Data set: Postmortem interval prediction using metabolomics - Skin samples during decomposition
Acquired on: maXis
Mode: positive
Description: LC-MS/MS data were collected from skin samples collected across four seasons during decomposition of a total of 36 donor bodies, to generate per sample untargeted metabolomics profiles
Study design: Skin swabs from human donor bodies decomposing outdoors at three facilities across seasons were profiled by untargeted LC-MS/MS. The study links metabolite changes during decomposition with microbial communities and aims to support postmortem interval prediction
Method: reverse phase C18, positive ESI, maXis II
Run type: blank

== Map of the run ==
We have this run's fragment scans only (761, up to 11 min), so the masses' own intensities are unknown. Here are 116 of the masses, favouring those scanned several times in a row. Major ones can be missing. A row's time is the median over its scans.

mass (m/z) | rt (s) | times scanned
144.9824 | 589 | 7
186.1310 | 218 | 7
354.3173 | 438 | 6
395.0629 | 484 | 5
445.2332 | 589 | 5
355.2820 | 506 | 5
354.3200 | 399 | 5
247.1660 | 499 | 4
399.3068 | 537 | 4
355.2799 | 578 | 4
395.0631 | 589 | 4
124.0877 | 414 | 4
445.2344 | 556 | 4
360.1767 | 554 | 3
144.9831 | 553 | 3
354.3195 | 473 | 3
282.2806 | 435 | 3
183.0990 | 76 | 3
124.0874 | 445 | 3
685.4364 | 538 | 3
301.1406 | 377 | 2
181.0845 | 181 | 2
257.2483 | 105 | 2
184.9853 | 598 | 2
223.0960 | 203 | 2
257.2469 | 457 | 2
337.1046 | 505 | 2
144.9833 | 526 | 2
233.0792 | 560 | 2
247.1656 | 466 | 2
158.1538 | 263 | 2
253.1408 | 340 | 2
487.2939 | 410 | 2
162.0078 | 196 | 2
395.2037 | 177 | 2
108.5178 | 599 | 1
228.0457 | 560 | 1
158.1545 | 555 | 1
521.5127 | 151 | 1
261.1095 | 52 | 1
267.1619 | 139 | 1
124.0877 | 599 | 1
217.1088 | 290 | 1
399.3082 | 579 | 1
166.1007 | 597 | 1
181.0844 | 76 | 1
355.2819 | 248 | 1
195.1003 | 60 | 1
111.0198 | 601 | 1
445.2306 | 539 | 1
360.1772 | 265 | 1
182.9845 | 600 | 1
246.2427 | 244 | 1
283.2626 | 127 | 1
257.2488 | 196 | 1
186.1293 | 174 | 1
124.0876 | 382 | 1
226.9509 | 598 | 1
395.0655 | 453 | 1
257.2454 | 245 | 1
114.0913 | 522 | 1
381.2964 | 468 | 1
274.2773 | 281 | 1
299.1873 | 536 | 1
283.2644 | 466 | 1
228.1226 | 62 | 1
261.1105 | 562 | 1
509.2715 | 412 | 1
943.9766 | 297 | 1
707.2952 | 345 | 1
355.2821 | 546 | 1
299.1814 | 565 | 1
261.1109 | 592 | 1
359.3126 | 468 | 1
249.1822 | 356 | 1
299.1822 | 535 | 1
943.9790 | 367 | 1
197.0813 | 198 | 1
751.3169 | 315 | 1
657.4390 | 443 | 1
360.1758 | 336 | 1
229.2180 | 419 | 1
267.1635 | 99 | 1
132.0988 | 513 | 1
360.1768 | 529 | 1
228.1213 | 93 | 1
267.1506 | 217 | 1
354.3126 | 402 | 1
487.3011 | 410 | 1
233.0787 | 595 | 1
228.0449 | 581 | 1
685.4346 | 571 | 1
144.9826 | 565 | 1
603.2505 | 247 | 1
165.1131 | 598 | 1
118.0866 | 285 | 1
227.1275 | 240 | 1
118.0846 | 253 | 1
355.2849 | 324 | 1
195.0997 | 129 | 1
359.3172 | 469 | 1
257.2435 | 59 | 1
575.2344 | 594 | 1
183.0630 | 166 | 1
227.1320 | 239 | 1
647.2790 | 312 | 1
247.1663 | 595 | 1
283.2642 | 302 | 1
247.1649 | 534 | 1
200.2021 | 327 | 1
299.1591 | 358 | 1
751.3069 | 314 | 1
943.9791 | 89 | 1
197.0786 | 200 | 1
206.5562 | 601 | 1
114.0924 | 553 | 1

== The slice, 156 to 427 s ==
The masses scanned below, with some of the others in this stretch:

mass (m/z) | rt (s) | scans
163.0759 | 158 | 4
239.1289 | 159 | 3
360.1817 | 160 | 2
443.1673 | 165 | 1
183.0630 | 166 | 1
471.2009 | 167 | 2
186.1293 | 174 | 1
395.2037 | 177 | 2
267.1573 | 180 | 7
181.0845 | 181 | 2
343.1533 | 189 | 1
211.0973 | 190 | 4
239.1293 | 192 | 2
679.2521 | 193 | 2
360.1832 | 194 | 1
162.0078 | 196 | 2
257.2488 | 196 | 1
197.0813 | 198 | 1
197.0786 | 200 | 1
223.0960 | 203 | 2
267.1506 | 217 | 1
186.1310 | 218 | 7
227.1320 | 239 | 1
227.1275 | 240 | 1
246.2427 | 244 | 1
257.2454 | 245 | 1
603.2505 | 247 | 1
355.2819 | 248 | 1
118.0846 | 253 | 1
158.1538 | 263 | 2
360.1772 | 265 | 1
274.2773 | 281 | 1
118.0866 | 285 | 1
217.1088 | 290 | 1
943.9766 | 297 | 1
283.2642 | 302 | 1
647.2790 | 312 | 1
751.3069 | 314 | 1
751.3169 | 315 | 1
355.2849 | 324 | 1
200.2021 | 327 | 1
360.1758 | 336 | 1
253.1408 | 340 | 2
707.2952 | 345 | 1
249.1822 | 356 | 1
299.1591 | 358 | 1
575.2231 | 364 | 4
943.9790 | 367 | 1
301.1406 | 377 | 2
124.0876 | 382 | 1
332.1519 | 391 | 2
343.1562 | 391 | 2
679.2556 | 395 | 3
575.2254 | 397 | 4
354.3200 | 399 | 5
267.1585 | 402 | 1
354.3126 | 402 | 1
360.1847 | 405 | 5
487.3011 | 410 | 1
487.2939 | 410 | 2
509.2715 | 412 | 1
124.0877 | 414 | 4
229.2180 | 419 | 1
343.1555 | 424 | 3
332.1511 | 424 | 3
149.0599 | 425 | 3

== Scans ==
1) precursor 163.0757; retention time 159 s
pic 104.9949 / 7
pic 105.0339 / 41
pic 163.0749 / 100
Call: The ion is C10H11O2+. A better scan would help confirm this.
Structure candidates for C10H10O2 [M+H]+, most likely first:
Benzoylacetone, CC(=O)CC(=O)c1ccccc1, p=26%
Allyl benzoate, C=CCOC(=O)c1ccccc1, p=13%
cyclopropyl benzoate, O=C(OC1CC1)c1ccccc1, p=3%
other, p=58%
Fragment ions:
m/z 163.0749 precursor
m/z 105.0339 C7H5O+ (C3H6O lost)

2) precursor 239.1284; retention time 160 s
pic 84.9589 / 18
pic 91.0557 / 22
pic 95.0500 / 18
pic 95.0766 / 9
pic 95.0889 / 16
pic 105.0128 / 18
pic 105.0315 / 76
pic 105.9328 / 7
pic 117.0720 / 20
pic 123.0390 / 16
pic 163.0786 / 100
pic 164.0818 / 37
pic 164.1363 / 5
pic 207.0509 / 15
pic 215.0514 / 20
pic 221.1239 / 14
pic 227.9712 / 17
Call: The ion is C13H19O4+. A better scan would help confirm this. Some main peaks are unassigned, so the spectrum may be mixed.

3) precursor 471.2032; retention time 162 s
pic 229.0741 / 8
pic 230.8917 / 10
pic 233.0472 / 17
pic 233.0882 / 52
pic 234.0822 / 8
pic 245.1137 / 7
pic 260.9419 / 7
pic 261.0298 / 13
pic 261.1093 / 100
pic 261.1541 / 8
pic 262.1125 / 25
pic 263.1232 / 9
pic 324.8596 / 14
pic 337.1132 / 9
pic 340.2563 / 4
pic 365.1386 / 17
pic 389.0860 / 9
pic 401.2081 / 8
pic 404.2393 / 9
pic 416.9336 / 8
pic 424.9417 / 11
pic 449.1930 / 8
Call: Tentative composition C24H32NaO8+. A better scan would help confirm this.
Fragment ions:
m/z 263.1232 C13H20NaO4+
m/z 261.1093 C13H18NaO4+
m/z 245.1137 C13H18NaO3+
m/z 233.0472 C12H9O5+

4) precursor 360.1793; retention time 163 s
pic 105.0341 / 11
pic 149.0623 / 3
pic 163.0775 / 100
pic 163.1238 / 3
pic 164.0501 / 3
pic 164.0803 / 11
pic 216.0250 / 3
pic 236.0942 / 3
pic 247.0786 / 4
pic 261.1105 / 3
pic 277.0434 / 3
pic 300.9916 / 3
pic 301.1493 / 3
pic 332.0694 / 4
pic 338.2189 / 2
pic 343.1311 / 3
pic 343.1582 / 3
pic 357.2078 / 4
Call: The ion is C20H26NO5+. A better scan would help confirm this. Some main peaks are unassigned, so the spectrum may be mixed.

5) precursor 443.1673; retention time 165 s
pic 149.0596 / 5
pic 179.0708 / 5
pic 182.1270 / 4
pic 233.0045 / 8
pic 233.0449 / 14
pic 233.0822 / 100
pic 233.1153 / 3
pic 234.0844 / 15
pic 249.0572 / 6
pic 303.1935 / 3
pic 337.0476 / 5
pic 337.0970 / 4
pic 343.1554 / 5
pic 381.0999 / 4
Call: The ion is C22H28NaO8+. A better scan would help confirm this.
Fragment ions:
m/z 249.0572 C7H14NaO8+
m/z 233.0822 C13H13O4+
m/z 233.0449 C12H9O5+
m/z 233.0045 C9H6NaO6+
m/z 179.0708 C10H11O3+
m/z 149.0596 C9H9O2+

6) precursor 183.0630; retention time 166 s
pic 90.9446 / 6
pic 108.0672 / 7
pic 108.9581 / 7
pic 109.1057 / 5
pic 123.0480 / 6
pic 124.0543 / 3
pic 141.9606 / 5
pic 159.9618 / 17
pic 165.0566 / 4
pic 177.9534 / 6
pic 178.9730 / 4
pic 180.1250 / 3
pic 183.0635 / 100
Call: Tentative composition C9H11O4+. A better scan would help confirm this.

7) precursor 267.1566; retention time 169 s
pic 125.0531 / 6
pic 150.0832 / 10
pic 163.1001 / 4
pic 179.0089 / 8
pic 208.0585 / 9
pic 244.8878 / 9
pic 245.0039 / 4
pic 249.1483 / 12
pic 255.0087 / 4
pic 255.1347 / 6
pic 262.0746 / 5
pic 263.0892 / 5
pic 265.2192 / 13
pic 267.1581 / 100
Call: Tentative composition C15H23O4+. A better scan would help confirm this.

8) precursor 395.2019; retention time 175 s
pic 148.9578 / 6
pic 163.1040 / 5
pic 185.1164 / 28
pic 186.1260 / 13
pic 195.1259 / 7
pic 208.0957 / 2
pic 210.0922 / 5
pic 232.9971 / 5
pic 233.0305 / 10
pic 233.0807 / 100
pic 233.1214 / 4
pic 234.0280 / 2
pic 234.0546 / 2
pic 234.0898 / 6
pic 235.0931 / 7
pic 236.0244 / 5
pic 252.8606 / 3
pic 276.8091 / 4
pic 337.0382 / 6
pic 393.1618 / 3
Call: Tentative composition C19H32NaO7+. Another ion of the same compound would help confirm this.
Fragment ions:
m/z 235.0931 C11H16NaO4+
m/z 233.0807 C11H14NaO4+

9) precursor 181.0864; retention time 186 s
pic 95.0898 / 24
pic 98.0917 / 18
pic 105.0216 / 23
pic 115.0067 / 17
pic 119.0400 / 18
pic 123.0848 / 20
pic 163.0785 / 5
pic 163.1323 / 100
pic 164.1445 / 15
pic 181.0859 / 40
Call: Formula: undetermined. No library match.

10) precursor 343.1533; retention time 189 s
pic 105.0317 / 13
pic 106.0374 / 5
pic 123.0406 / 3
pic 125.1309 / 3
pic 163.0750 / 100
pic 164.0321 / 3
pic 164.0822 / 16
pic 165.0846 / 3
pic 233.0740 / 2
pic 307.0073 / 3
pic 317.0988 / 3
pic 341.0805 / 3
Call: [M+H]+ of C20H22O5; best candidate, uncertain: Di(propylene glycol) dibenzoate, CC(COCC(C)OC(=O)c1ccccc1)OC(=O)c1ccccc1. A better scan would help confirm this.
Structure candidates for C20H22O5 [M+H]+, most likely first:
Di(propylene glycol) dibenzoate, CC(COCC(C)OC(=O)c1ccccc1)OC(=O)c1ccccc1, p=56%
2-(2-benzoyloxypropoxy)propyl benzoate, CC(COC(=O)c1ccccc1)OCC(C)OC(=O)c1ccccc1, p=7%
3-(3-benzoyloxypropoxy)propyl benzoate, O=C(OCCCOCCCOC(=O)c1ccccc1)c1ccccc1, p=5%
other, p=32%
Fragment ions:
m/z 163.0750 C10H11O2+

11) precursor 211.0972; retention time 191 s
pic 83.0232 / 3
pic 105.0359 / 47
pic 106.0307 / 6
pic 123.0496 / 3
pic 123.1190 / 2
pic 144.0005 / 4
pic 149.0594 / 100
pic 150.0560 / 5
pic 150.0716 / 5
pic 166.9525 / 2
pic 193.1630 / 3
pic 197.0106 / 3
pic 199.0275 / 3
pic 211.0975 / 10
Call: Likely 2-(2-Hydroxyethoxy)ethyl benzoate, O=C(OCCOCCO)c1ccccc1 (C11H14O4, [M+H]+). Class: Benzene and substituted derivatives. A better scan would help confirm this.
Structure candidates for C11H14O4 [M+H]+, most likely first:
2-(2-Hydroxyethoxy)ethyl benzoate, O=C(OCCOCCO)c1ccccc1, p=76%
other, p=24%
Fragment ions:
m/z 211.0975 precursor
m/z 149.0594 C9H9O2+ (piece *CCOC(=O)c1ccccc1)

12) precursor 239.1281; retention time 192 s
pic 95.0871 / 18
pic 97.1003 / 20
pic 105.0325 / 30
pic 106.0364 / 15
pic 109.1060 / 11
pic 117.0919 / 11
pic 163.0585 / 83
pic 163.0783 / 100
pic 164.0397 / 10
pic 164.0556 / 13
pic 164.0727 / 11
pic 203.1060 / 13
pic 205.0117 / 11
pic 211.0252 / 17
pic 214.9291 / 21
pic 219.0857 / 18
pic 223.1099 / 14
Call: The ion is C13H19O4+. A better scan would help confirm this. Some main peaks are unassigned, so the spectrum may be mixed.

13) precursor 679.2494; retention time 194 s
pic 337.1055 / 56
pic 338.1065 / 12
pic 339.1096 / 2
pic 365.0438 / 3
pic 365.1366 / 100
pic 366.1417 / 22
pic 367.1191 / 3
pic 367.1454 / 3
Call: Tentative formulas, best first: C40H39O10+ 0.13. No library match.

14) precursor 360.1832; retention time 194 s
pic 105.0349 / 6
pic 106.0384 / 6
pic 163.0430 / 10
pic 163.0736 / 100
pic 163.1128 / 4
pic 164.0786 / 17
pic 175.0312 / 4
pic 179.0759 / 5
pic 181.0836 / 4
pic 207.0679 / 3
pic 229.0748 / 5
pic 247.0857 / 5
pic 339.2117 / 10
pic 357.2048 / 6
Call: Likely Di(propylene glycol) dibenzoate, CC(COCC(C)OC(=O)c1ccccc1)OC(=O)c1ccccc1 or a close isomer (C20H22O5, [M+NH4]+). Class: Benzene and substituted derivatives. A better scan would help confirm this.
Structure candidates for C20H22O5 [M+NH4]+, most likely first:
Di(propylene glycol) dibenzoate, CC(COCC(C)OC(=O)c1ccccc1)OC(=O)c1ccccc1, p=42%
2-(2-benzoyloxypropoxy)propyl benzoate, CC(COC(=O)c1ccccc1)OCC(C)OC(=O)c1ccccc1, p=17%
2-(1-benzoyloxypropan-2-yloxy)propyl benzoate, CC(COC(=O)c1ccccc1)OC(C)COC(=O)c1ccccc1, p=9%
3-(3-benzoyloxypropoxy)propyl benzoate, O=C(OCCCOCCCOC(=O)c1ccccc1)c1ccccc1, p=7%
other, p=25%
Fragment ions:
m/z 163.0736 C10H11O2+
m/z 105.0349 C7H5O+

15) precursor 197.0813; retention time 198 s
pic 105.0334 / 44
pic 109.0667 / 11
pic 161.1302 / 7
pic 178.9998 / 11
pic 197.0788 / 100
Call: Tentative composition C10H13O4+.
Structure candidates for C10H12O4 [M+H]+, most likely first:
2,3-dihydroxypropyl benzoate, O=C(OCC(O)CO)c1ccccc1, p=16%
methyl (E)-3-(4-methoxy-3-oxocyclopenten-1-yl)prop-2-enoate, COC(=O)C=CC1=CC(=O)C(OC)C1, p=4%
other, p=80%
Fragment ions:
m/z 197.0788 precursor
m/z 105.0334 C7H5O+ (C3H8O3 lost)

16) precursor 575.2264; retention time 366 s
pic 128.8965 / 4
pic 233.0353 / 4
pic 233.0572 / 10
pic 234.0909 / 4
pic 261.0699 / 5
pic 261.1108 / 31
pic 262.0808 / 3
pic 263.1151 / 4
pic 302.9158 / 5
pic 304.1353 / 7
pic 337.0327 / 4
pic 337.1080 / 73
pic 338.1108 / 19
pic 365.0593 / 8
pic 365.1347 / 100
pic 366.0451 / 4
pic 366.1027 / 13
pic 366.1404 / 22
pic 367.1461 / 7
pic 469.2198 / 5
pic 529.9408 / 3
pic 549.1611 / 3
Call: C31H36NaO9+; most likely C31H36O9 as [M+Na]+. No structure assigned.
Fragment ions:
m/z 365.0593 C18H14NaO7+
m/z 233.0572 C14H10NaO2+

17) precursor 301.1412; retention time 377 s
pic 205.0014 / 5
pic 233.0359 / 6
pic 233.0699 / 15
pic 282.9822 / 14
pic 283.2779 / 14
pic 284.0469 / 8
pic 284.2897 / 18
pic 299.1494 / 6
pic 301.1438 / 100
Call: The ion is C16H22NaO4+. Another ion of the same compound would help confirm this.

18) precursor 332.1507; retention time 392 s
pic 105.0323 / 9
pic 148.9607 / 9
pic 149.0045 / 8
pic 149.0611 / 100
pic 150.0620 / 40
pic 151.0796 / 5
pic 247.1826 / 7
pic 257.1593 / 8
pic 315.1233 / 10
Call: C18H22NO5+; most likely C18H18O5 as [M+NH4]+. No structure assigned. A better scan would help confirm this.
Structure candidates for C18H18O5 [M+NH4]+, most likely first:
Diethylene glycol dibenzoate, O=C(OCCOCCOC(=O)c1ccccc1)c1ccccc1, p=32%
other, p=68%
Fragment ions:
m/z 315.1233 C18H19O5+ (NH3 lost)
m/z 149.0611 C9H9O2+
m/z 105.0323 C7H5O+

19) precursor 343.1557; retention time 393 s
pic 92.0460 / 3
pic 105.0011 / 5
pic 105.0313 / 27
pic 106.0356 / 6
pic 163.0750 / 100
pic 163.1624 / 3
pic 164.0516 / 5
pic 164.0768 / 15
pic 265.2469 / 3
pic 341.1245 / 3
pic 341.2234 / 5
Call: [M+H]+ of C20H22O5; a weak lead is Di(propylene glycol) dibenzoate, CC(COCC(C)OC(=O)c1ccccc1)OC(=O)c1ccccc1 or something close to it. A better scan would help confirm this.
Structure candidates for C20H22O5 [M+H]+, most likely first:
Di(propylene glycol) dibenzoate, CC(COCC(C)OC(=O)c1ccccc1)OC(=O)c1ccccc1, p=44%
2-(2-benzoyloxypropoxy)propyl benzoate, CC(COC(=O)c1ccccc1)OCC(C)OC(=O)c1ccccc1, p=9%
3-(3-benzoyloxypropoxy)propyl benzoate, O=C(OCCCOCCCOC(=O)c1ccccc1)c1ccccc1, p=5%
other, p=42%
Fragment ions:
m/z 163.0750 C10H11O2+

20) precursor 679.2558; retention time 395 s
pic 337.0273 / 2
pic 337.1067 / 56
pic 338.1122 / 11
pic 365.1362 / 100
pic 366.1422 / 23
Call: Tentative formulas, best first: C33H43O15+ 0.46; C26H48O18P+ 0.12; C31H44NaO15+ 0.10. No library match.

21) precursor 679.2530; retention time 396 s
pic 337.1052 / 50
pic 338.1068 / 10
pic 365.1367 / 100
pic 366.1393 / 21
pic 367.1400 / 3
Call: Tentative formulas, best first: C28H43N2O17+ 0.09. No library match.

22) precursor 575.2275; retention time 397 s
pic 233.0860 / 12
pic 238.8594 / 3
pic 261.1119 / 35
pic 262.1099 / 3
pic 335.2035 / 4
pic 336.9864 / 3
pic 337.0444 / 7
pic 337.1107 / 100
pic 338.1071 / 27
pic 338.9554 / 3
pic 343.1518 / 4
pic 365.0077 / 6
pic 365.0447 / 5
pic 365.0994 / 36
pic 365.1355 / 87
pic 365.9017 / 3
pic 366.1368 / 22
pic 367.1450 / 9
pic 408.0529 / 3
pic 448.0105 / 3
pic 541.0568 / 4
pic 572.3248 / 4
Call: C31H36NaO9+; most likely C31H36O9 as [M+Na]+. No structure assigned. A better scan would help confirm this.
Fragment ions:
m/z 337.1107 C20H17O5+

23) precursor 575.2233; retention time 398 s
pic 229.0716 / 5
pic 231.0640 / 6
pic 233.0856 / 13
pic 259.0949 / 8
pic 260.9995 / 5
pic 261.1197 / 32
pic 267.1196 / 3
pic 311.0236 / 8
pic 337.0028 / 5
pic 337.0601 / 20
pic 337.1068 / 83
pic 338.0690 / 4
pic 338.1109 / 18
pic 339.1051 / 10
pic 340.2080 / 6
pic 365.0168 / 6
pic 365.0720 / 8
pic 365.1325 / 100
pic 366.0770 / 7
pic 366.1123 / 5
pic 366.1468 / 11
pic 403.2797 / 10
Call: C31H36NaO9+; most likely C31H36O9 as [M+Na]+. No structure assigned. A better scan would help confirm this.
Fragment ions:
m/z 365.1325 C20H22NaO5+
m/z 260.9995 C10H6NaO7+
m/z 229.0716 C10H13O6+

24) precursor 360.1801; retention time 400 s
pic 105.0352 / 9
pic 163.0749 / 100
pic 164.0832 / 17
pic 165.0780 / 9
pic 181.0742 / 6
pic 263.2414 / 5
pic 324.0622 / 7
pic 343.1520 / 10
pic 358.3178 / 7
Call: [M+NH4]+ of C20H22O5; best candidate, uncertain: Di(propylene glycol) dibenzoate, CC(COCC(C)OC(=O)c1ccccc1)OC(=O)c1ccccc1. Class: Benzene and substituted derivatives.
Structure candidates for C20H22O5 [M+NH4]+, most likely first:
Di(propylene glycol) dibenzoate, CC(COCC(C)OC(=O)c1ccccc1)OC(=O)c1ccccc1, p=60%
2-(2-benzoyloxypropoxy)propyl benzoate, CC(COC(=O)c1ccccc1)OCC(C)OC(=O)c1ccccc1, p=14%
2-(1-benzoyloxypropan-2-yloxy)propyl benzoate, CC(COC(=O)c1ccccc1)OC(C)COC(=O)c1ccccc1, p=6%
3-(3-benzoyloxypropoxy)propyl benzoate, O=C(OCCCOCCCOC(=O)c1ccccc1)c1ccccc1, p=4%
other, p=16%
Fragment ions:
m/z 343.1520 C20H23O5+ (NH3 lost)
m/z 163.0749 C10H11O2+
m/z 105.0352 C7H5O+

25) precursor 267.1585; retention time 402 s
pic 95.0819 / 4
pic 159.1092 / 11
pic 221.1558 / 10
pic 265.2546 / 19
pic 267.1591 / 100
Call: Tentative composition C15H23O4+.

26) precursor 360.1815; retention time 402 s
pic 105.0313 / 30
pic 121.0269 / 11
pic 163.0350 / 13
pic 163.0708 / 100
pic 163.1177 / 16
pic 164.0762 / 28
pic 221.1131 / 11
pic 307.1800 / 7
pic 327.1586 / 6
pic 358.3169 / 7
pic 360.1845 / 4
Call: The ion is C20H26NO5+. A better scan would help confirm this. Some main peaks are unassigned, so the spectrum may be mixed.

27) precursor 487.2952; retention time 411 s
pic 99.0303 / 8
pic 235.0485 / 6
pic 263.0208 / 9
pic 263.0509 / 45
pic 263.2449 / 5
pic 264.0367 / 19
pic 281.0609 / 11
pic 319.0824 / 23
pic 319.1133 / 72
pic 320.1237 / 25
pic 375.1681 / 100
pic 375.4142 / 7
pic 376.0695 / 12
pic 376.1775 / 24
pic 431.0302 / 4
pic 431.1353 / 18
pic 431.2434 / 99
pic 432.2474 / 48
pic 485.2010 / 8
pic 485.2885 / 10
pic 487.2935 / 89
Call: Tentative composition C29H44O4P+. A better scan would help confirm this.

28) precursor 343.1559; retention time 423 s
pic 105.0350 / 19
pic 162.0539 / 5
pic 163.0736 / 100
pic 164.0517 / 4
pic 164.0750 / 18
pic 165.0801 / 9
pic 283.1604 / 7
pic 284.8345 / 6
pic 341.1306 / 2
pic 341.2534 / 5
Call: The ion is C20H23O5+. A better scan would help confirm this. Some main peaks are unassigned, so the spectrum may be mixed.

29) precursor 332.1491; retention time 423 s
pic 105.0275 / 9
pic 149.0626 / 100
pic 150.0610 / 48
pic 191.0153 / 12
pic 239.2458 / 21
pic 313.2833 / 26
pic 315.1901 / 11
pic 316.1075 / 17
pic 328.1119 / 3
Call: Tentative composition C18H22NO5+. A better scan would help confirm this. Some main peaks are unassigned, so the spectrum may be mixed.

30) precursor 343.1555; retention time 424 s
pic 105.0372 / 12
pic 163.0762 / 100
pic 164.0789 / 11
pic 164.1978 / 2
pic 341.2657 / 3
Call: [M+H]+ of C20H22O5; best candidate, uncertain: Di(propylene glycol) dibenzoate, CC(COCC(C)OC(=O)c1ccccc1)OC(=O)c1ccccc1. A better scan would help confirm this.
Structure candidates for C20H22O5 [M+H]+, most likely first:
Di(propylene glycol) dibenzoate, CC(COCC(C)OC(=O)c1ccccc1)OC(=O)c1ccccc1, p=56%
2-(2-benzoyloxypropoxy)propyl benzoate, CC(COC(=O)c1ccccc1)OCC(C)OC(=O)c1ccccc1, p=4%
other, p=40%
Fragment ions:
m/z 163.0762 C10H11O2+

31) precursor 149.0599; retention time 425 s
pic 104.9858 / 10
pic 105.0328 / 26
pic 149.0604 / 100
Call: C9H9O2+; most likely C9H8O2 as [M+H]+. No structure assigned. A better scan would help confirm this.
Structure candidates for C9H8O2 [M+H]+, most likely first:
Cinnamic acid, O=C(O)C=Cc1ccccc1, p=35%
Vinyl benzoate, C=COC(=O)c1ccccc1, p=5%
other, p=60%
Fragment ions:
m/z 149.0604 precursor
m/z 105.0328 C7H5O+ (C2H4O lost)

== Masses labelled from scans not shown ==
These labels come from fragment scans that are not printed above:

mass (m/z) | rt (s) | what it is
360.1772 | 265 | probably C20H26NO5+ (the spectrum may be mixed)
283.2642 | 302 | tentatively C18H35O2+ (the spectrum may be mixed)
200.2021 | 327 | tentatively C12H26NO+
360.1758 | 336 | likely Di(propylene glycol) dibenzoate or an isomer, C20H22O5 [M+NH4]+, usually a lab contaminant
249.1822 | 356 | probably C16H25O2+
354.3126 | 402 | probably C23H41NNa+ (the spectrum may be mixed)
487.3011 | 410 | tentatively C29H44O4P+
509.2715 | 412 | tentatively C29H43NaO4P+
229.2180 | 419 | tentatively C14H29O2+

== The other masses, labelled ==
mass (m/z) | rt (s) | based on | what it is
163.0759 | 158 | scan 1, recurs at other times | probably C10H11O2+ (perhaps background, or a peak's tail)
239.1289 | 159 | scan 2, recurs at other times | probably C13H19O4+ (the spectrum may be mixed) (perhaps background, or a peak's tail)
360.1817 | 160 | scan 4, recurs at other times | probably C20H26NO5+ (the spectrum may be mixed) (perhaps background, or a peak's tail)
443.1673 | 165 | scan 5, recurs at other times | probably C22H28NaO8+ (perhaps background, or a peak's tail)
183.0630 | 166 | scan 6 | tentatively C9H11O4+
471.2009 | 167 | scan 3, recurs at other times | tentatively C24H32NaO8+ (perhaps background, or a peak's tail)
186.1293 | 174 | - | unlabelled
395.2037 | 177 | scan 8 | tentatively C19H32NaO7+
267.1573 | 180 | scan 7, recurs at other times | tentatively C15H23O4+ (perhaps background, or a peak's tail)
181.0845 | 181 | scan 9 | unlabelled
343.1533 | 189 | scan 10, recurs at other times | tentatively Di(propylene glycol) dibenzoate, C20H22O5 [M+H]+, usually a lab contaminant (perhaps background, or a peak's tail)
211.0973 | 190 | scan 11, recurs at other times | likely 2-(2-Hydroxyethoxy)ethyl benzoate, C11H14O4 [M+H]+, usually a lab contaminant (perhaps background, or a peak's tail)
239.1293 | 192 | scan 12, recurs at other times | probably C13H19O4+ (the spectrum may be mixed) (perhaps background, or a peak's tail)
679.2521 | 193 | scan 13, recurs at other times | unlabelled (perhaps background, or a peak's tail)
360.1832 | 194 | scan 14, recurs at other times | likely Di(propylene glycol) dibenzoate or an isomer, C20H22O5 [M+NH4]+, usually a lab contaminant (perhaps background, or a peak's tail)
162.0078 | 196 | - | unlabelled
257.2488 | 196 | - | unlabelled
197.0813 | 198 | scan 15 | tentatively C10H13O4+
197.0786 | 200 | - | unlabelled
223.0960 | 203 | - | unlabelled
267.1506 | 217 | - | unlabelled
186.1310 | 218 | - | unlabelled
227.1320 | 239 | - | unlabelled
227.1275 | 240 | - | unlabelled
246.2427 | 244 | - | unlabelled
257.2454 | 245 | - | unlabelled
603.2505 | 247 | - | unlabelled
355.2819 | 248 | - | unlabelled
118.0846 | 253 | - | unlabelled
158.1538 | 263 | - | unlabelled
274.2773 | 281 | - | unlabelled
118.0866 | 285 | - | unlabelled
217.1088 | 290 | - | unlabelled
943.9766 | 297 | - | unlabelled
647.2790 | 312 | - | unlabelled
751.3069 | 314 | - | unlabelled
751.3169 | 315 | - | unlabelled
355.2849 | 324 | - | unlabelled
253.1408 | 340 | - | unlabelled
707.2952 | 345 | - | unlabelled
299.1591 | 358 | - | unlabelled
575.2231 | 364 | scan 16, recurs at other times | probably C31H36O9 [M+Na]+ (perhaps background, or a peak's tail)
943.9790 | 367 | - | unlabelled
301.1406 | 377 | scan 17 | probably C16H22NaO4+
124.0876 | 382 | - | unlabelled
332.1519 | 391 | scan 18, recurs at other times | probably C18H18O5 [M+NH4]+ (perhaps background, or a peak's tail)
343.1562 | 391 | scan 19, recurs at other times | tentatively Di(propylene glycol) dibenzoate or an isomer, C20H22O5 [M+H]+, usually a lab contaminant (perhaps background, or a peak's tail)
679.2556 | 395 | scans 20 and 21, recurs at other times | unlabelled (perhaps background, or a peak's tail)
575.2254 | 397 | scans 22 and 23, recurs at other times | probably C31H36O9 [M+Na]+ (perhaps background, or a peak's tail)
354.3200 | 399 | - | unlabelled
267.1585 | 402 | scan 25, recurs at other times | tentatively C15H23O4+ (perhaps background, or a peak's tail)
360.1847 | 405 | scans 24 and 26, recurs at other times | tentatively Di(propylene glycol) dibenzoate, C20H22O5 [M+NH4]+, usually a lab contaminant (perhaps background, or a peak's tail)
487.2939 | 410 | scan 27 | tentatively C29H44O4P+
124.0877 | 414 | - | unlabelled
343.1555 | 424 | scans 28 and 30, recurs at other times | tentatively Di(propylene glycol) dibenzoate, C20H22O5 [M+H]+, usually a lab contaminant (perhaps background, or a peak's tail)
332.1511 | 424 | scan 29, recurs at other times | tentatively C18H22NO5+ (the spectrum may be mixed) (perhaps background, or a peak's tail)
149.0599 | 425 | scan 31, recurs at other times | probably C9H8O2 [M+H]+ (perhaps background, or a peak's tail)